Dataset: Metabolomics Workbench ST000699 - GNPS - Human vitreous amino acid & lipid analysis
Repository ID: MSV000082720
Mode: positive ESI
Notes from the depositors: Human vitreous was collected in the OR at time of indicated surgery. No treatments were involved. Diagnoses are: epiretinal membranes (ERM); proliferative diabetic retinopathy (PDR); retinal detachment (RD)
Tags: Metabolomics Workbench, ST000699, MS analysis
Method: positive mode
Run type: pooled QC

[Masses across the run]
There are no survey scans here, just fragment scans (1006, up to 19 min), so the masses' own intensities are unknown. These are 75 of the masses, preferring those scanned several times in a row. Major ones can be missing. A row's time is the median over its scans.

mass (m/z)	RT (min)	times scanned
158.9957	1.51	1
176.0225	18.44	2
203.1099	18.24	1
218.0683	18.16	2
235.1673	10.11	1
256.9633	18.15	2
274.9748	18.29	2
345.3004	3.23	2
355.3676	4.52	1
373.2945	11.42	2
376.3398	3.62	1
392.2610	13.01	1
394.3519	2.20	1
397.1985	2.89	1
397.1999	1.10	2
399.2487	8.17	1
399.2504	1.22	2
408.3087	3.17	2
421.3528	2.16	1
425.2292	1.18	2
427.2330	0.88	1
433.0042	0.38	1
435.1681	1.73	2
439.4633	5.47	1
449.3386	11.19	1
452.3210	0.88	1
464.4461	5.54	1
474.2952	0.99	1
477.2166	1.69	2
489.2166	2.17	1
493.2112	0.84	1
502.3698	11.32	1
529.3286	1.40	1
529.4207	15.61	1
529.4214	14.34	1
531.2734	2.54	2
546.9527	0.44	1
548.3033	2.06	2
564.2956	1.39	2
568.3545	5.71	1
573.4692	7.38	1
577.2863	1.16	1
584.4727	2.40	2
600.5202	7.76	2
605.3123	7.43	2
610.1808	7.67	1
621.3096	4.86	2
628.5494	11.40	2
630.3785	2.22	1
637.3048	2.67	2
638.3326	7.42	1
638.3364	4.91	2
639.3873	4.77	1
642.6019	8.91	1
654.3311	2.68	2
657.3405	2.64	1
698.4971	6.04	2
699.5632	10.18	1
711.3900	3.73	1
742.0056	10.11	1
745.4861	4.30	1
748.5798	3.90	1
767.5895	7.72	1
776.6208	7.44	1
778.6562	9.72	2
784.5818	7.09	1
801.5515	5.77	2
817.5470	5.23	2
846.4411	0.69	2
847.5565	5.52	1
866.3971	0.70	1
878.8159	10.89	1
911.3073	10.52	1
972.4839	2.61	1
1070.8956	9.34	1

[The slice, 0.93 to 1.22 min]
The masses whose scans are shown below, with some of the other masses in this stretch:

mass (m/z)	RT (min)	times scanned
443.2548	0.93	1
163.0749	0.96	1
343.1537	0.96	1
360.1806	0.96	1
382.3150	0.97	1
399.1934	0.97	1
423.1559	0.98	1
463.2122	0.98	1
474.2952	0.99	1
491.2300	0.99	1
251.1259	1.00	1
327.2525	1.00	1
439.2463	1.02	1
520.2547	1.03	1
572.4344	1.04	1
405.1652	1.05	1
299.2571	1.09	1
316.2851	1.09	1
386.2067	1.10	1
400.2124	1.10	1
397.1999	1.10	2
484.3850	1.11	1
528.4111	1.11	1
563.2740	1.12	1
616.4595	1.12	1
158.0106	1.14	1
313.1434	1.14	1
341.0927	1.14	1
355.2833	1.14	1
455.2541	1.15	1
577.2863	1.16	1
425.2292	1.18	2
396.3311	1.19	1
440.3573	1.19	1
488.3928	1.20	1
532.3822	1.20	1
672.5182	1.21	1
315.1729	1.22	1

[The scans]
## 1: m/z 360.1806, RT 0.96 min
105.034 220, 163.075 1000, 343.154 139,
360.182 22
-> Tentatively Di(propylene glycol) dibenzoate, CC(COCC(C)OC(=O)c1ccccc1)OC(=O)c1ccccc1 or a related isomer (C20H22O5, [M+NH4]+). Confidence 0.58.
Candidates for C20H22O5 [M+NH4]+, with the chance of each:
Di(propylene glycol) dibenzoate, CC(COCC(C)OC(=O)c1ccccc1)OC(=O)c1ccccc1 (40%)
3-(3-benzoyloxypropoxy)propyl benzoate, O=C(OCCCOCCCOC(=O)c1ccccc1)c1ccccc1 (8%)
2-(2-benzoyloxypropoxy)propyl benzoate, CC(COC(=O)c1ccccc1)OCC(C)OC(=O)c1ccccc1 (4%)
2-(1-benzoyloxypropan-2-yloxy)propyl benzoate, CC(COC(=O)c1ccccc1)OC(C)COC(=O)c1ccccc1 (3%)
something else (45%)
Peaks:
105.034 = C7H5O+
163.075 = C10H11O2+
343.154 = C20H23O5+
360.182 = precursor

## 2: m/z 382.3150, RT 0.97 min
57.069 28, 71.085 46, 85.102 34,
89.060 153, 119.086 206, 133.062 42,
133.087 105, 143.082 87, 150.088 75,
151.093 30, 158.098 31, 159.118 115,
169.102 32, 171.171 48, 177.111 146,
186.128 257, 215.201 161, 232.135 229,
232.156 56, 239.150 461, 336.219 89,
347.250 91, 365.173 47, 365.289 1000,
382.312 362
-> Likely formula C19H40O6 ([M+NH4]+, ion C19H44NO6+). Confidence 0.90. Likely class: Organooxygen compounds. A better scan would help confirm this.
Candidates for C19H40O6 [M+NH4]+, with the chance of each:
CC(C)CCCCCCOCCOCCOCCOCCOCCO (8%)
3,6,9,12,15-Pentaoxatetracosan-1-ol, CCCCCCCCCOCCOCCOCCOCCOCCO (5%)
CCC(C)CCCCCOCCOCCOCCOCCOCCO (5%)
something else (82%)
Peaks:
71.085 = C5H11+
89.060 = C4H9O2+
119.086 = C9H11+
159.118 = C12H15+
239.150 = C10H23O6+
365.289 = C19H41O6+
382.312 = precursor

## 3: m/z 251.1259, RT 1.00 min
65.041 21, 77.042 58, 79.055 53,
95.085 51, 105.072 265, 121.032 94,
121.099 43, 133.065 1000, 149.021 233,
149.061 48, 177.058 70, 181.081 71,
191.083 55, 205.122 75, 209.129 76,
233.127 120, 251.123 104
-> Best ion formula, uncertain: C14H19O4+. This spectrum alone may not be enough to confirm it. Confidence 0.59.
Candidates for C14H18O4 [M+H]+, with the chance of each:
Dipropyl phthalate, CCCOC(=O)c1ccccc1C(=O)OCCC (8%)
2-O-butyl 1-O-ethyl benzene-1,2-dicarboxylate, CCCCOC(=O)c1ccccc1C(=O)OCC (4%)
something else (88%)
Peaks:
79.055 = C6H7+
95.085 = C7H11+
133.065 = C9H9O+
149.061 = C9H9O2+
205.122 = C13H17O2+

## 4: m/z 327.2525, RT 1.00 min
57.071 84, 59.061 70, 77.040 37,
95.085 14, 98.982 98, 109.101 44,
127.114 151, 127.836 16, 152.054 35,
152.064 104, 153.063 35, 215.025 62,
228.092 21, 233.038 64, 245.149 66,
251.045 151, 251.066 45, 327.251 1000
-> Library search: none. No formula scored well. Low-mass fragments fit 109.101 C8H13+, 95.085 C7H11+, 59.061 C2H7N2+, 57.071 C4H9+.

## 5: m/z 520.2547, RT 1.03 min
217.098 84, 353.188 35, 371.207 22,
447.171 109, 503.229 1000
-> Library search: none. No formula scored well. Losses from the precursor: NH3 to 503.229.

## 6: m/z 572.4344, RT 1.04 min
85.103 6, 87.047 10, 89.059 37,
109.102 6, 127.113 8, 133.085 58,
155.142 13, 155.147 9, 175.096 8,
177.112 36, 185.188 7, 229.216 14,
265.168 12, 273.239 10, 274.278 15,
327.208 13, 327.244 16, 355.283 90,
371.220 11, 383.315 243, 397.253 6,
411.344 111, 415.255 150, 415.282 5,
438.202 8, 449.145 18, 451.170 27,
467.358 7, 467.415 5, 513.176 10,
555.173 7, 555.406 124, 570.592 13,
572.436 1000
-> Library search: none. No formula scored well. Losses from the precursor: NH3 to 555.406. Low-mass fragments fit 89.059 C4H9O2+.

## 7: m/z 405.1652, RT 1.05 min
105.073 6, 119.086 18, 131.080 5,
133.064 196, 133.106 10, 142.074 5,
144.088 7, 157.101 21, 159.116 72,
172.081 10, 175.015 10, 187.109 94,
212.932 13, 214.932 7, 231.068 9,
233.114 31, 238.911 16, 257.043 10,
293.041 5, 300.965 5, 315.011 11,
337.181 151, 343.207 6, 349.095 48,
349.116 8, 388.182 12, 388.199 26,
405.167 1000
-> Best ion formula, uncertain: C23H26NaO5+. This ion alone may not settle the call. Confidence 0.72.
Peaks:
119.086 = C9H11+
133.064 = C9H9O+
157.101 = C12H13+
159.116 = C12H15+
187.109 = C11H16NaO+
233.114 = C12H18NaO3+
337.181 = C22H25O3+
405.167 = precursor

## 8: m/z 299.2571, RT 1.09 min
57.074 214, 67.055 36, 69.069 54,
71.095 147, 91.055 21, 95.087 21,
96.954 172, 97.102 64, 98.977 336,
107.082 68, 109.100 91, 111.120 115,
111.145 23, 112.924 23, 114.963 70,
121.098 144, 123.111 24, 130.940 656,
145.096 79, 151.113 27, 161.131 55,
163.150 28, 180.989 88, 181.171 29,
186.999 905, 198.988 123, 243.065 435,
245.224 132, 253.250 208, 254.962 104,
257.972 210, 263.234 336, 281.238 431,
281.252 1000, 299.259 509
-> Composition C18H35O3+; not identified further. A better scan would help confirm this. Much of the strong signal is not assigned to this ion.

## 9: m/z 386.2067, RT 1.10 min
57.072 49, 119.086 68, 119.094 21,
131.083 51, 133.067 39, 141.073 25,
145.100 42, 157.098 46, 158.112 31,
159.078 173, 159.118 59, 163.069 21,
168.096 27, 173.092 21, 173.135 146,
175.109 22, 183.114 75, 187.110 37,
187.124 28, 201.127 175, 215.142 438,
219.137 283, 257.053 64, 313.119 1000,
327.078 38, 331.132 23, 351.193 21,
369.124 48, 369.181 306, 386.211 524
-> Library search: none. No formula scored well. Losses from the precursor: NH3 to 369.181. Low-mass fragments fit 119.086 C9H11+.

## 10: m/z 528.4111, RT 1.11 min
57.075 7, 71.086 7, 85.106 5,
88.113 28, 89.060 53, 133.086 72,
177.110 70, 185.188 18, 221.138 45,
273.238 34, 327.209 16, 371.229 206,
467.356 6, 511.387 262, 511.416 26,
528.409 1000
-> Tentatively CCCCCCCCCCOCCOCCOCCOCCOCCOCCOCCOCCO or a related isomer (C26H54O9, [M+NH4]+). Confidence 0.56. Likely class: Organooxygen compounds.
Peaks:
89.060 = C4H9O2+
133.086 = C6H13O3+
221.138 = C10H21O5+
371.229 = C16H35O9+
511.387 = C26H55O9+
528.409 = precursor

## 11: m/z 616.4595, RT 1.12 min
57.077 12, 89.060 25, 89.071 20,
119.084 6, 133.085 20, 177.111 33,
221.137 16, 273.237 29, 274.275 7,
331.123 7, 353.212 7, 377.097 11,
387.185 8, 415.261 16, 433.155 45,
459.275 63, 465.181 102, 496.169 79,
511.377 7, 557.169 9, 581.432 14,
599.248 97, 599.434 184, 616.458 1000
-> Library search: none. No formula scored well. Losses from the precursor: NH3 to 599.434. Low-mass fragments fit 89.071 C3H9N2O+, 89.060 C4H9O2+.

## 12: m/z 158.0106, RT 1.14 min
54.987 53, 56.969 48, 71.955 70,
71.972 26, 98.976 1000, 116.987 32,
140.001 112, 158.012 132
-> Reads as inorganic or metal-containing ion. Confidence 0.80.

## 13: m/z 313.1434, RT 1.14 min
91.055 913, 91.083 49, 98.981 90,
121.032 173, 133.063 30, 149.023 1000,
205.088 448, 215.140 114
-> Likely Benzyl butyl phthalate, CCCCOC(=O)c1ccccc1C(=O)OCc1ccccc1 or a close isomer (C19H20O4, [M+H]+). Confidence 0.80. Likely class: Benzene and substituted derivatives. A better scan would help confirm this.
Peaks:
91.055 = C7H7+
149.023 = C8H5O3+

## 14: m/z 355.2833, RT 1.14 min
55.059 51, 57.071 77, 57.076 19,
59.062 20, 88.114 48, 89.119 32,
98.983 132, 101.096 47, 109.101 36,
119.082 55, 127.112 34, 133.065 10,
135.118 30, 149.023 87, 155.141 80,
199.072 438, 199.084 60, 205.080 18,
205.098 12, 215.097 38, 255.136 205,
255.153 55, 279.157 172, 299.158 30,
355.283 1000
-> Best ion formula, uncertain: C21H39O4+. This spectrum alone may not be enough to confirm it.

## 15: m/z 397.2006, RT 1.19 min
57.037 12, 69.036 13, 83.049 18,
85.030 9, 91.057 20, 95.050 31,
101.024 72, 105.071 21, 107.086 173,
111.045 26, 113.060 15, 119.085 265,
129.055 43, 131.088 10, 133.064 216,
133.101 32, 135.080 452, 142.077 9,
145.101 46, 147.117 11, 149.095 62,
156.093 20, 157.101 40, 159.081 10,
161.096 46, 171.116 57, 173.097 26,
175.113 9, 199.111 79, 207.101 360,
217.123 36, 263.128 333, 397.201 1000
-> Best ion formula, uncertain: C24H29O5+. Confidence 0.58.
Candidates for C24H30O6 [M+H-H2O]+, with the chance of each:
Dimethyldibenzylidene sorbitol, Cc1ccc(C2OC3COC(c4ccc(C)c(C)c4)OC3C(C(O)CO)O2)cc1C (10%)
Cc1cc(C)cc(C2OC3COC(c4cc(C)cc(C)c4)OC3C(C(O)CO)O2)c1 (3%)
something else (87%)
Peaks:
101.024 = C4H5O3+
105.071 = C8H9+
107.086 = C8H11+
111.045 = C6H7O2+
119.085 = C9H11+
129.055 = C6H9O3+
133.064 = C9H9O+
133.101 = C10H13+
135.080 = C9H11O+
145.101 = C11H13+
149.095 = C10H13O+
157.101 = C12H13+
161.096 = C11H13O+
171.116 = C13H15+
173.097 = C12H13O+
199.111 = C14H15O+
207.101 = C12H15O3+
217.123 = C14H17O2+
263.128 = C15H19O4+
397.201 = precursor

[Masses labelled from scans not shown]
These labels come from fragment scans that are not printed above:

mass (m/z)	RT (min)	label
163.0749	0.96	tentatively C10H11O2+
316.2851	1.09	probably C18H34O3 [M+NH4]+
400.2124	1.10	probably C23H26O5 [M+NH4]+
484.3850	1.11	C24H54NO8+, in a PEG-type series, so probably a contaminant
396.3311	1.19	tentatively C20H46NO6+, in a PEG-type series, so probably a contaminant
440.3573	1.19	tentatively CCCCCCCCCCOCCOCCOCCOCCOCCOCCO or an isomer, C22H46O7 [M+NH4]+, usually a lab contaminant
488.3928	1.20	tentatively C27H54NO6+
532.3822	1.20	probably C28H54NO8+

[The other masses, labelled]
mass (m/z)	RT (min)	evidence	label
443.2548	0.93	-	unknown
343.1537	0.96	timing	probably [M+H]+ of the molecule that gives 360.1806 (tentatively Di(propylene glycol) dibenzoate or an isomer), usually a lab contaminant
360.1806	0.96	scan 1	tentatively Di(propylene glycol) dibenzoate or an isomer, C20H22O5 [M+NH4]+, usually a lab contaminant
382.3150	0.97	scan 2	probably C19H40O6 [M+NH4]+
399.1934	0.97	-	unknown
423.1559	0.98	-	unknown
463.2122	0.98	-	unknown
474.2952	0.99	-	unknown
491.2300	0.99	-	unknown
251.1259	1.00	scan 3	tentatively C14H19O4+
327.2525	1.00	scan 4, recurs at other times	unknown (perhaps background, or a peak's tail)
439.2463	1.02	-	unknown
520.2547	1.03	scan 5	unknown
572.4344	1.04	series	likely a PEG-type polymer or detergent, one of a series with steps of C2H4O
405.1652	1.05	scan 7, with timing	probably [M+Na]+ of the molecule that gives 400.2124 (C23H26O5)
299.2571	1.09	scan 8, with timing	probably [M+H]+ of the molecule that gives 316.2851 (C18H34O3)
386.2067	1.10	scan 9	unknown
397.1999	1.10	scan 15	tentatively C24H29O5+
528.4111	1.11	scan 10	tentatively CCCCCCCCCCOCCOCCOCCOCCOCCOCCOCCOCCO or an isomer, C26H54O9 [M+NH4]+, usually a lab contaminant
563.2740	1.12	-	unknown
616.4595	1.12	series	likely a PEG-type polymer or detergent, one of a series with steps of C2H4O
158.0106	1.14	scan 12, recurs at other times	probably an inorganic or metal-containing ion (perhaps background, or a peak's tail)
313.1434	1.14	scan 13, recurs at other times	likely Benzyl butyl phthalate or an isomer, C19H20O4 [M+H]+, usually a lab contaminant (perhaps background, or a peak's tail)
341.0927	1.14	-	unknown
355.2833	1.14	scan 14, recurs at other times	tentatively C21H39O4+ (perhaps background, or a peak's tail)
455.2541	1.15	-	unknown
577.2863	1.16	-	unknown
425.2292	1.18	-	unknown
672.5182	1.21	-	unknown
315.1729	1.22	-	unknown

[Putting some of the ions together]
- At 0.96 min, 2 masses probably come from one molecule, tentatively Di(propylene glycol) dibenzoate or an isomer (C20H22O5), usually a lab contaminant: 360.1806 [M+NH4]+ and 343.1537 [M+H]+.
- At 1.09 min, 2 masses probably come from one molecule, C18H34O3: 316.2851 [M+NH4]+ and 299.2571 [M+H]+.
- At 1.10 min, 2 masses probably come from one molecule, C23H26O5: 400.2124 [M+NH4]+ and 405.1652 [M+Na]+.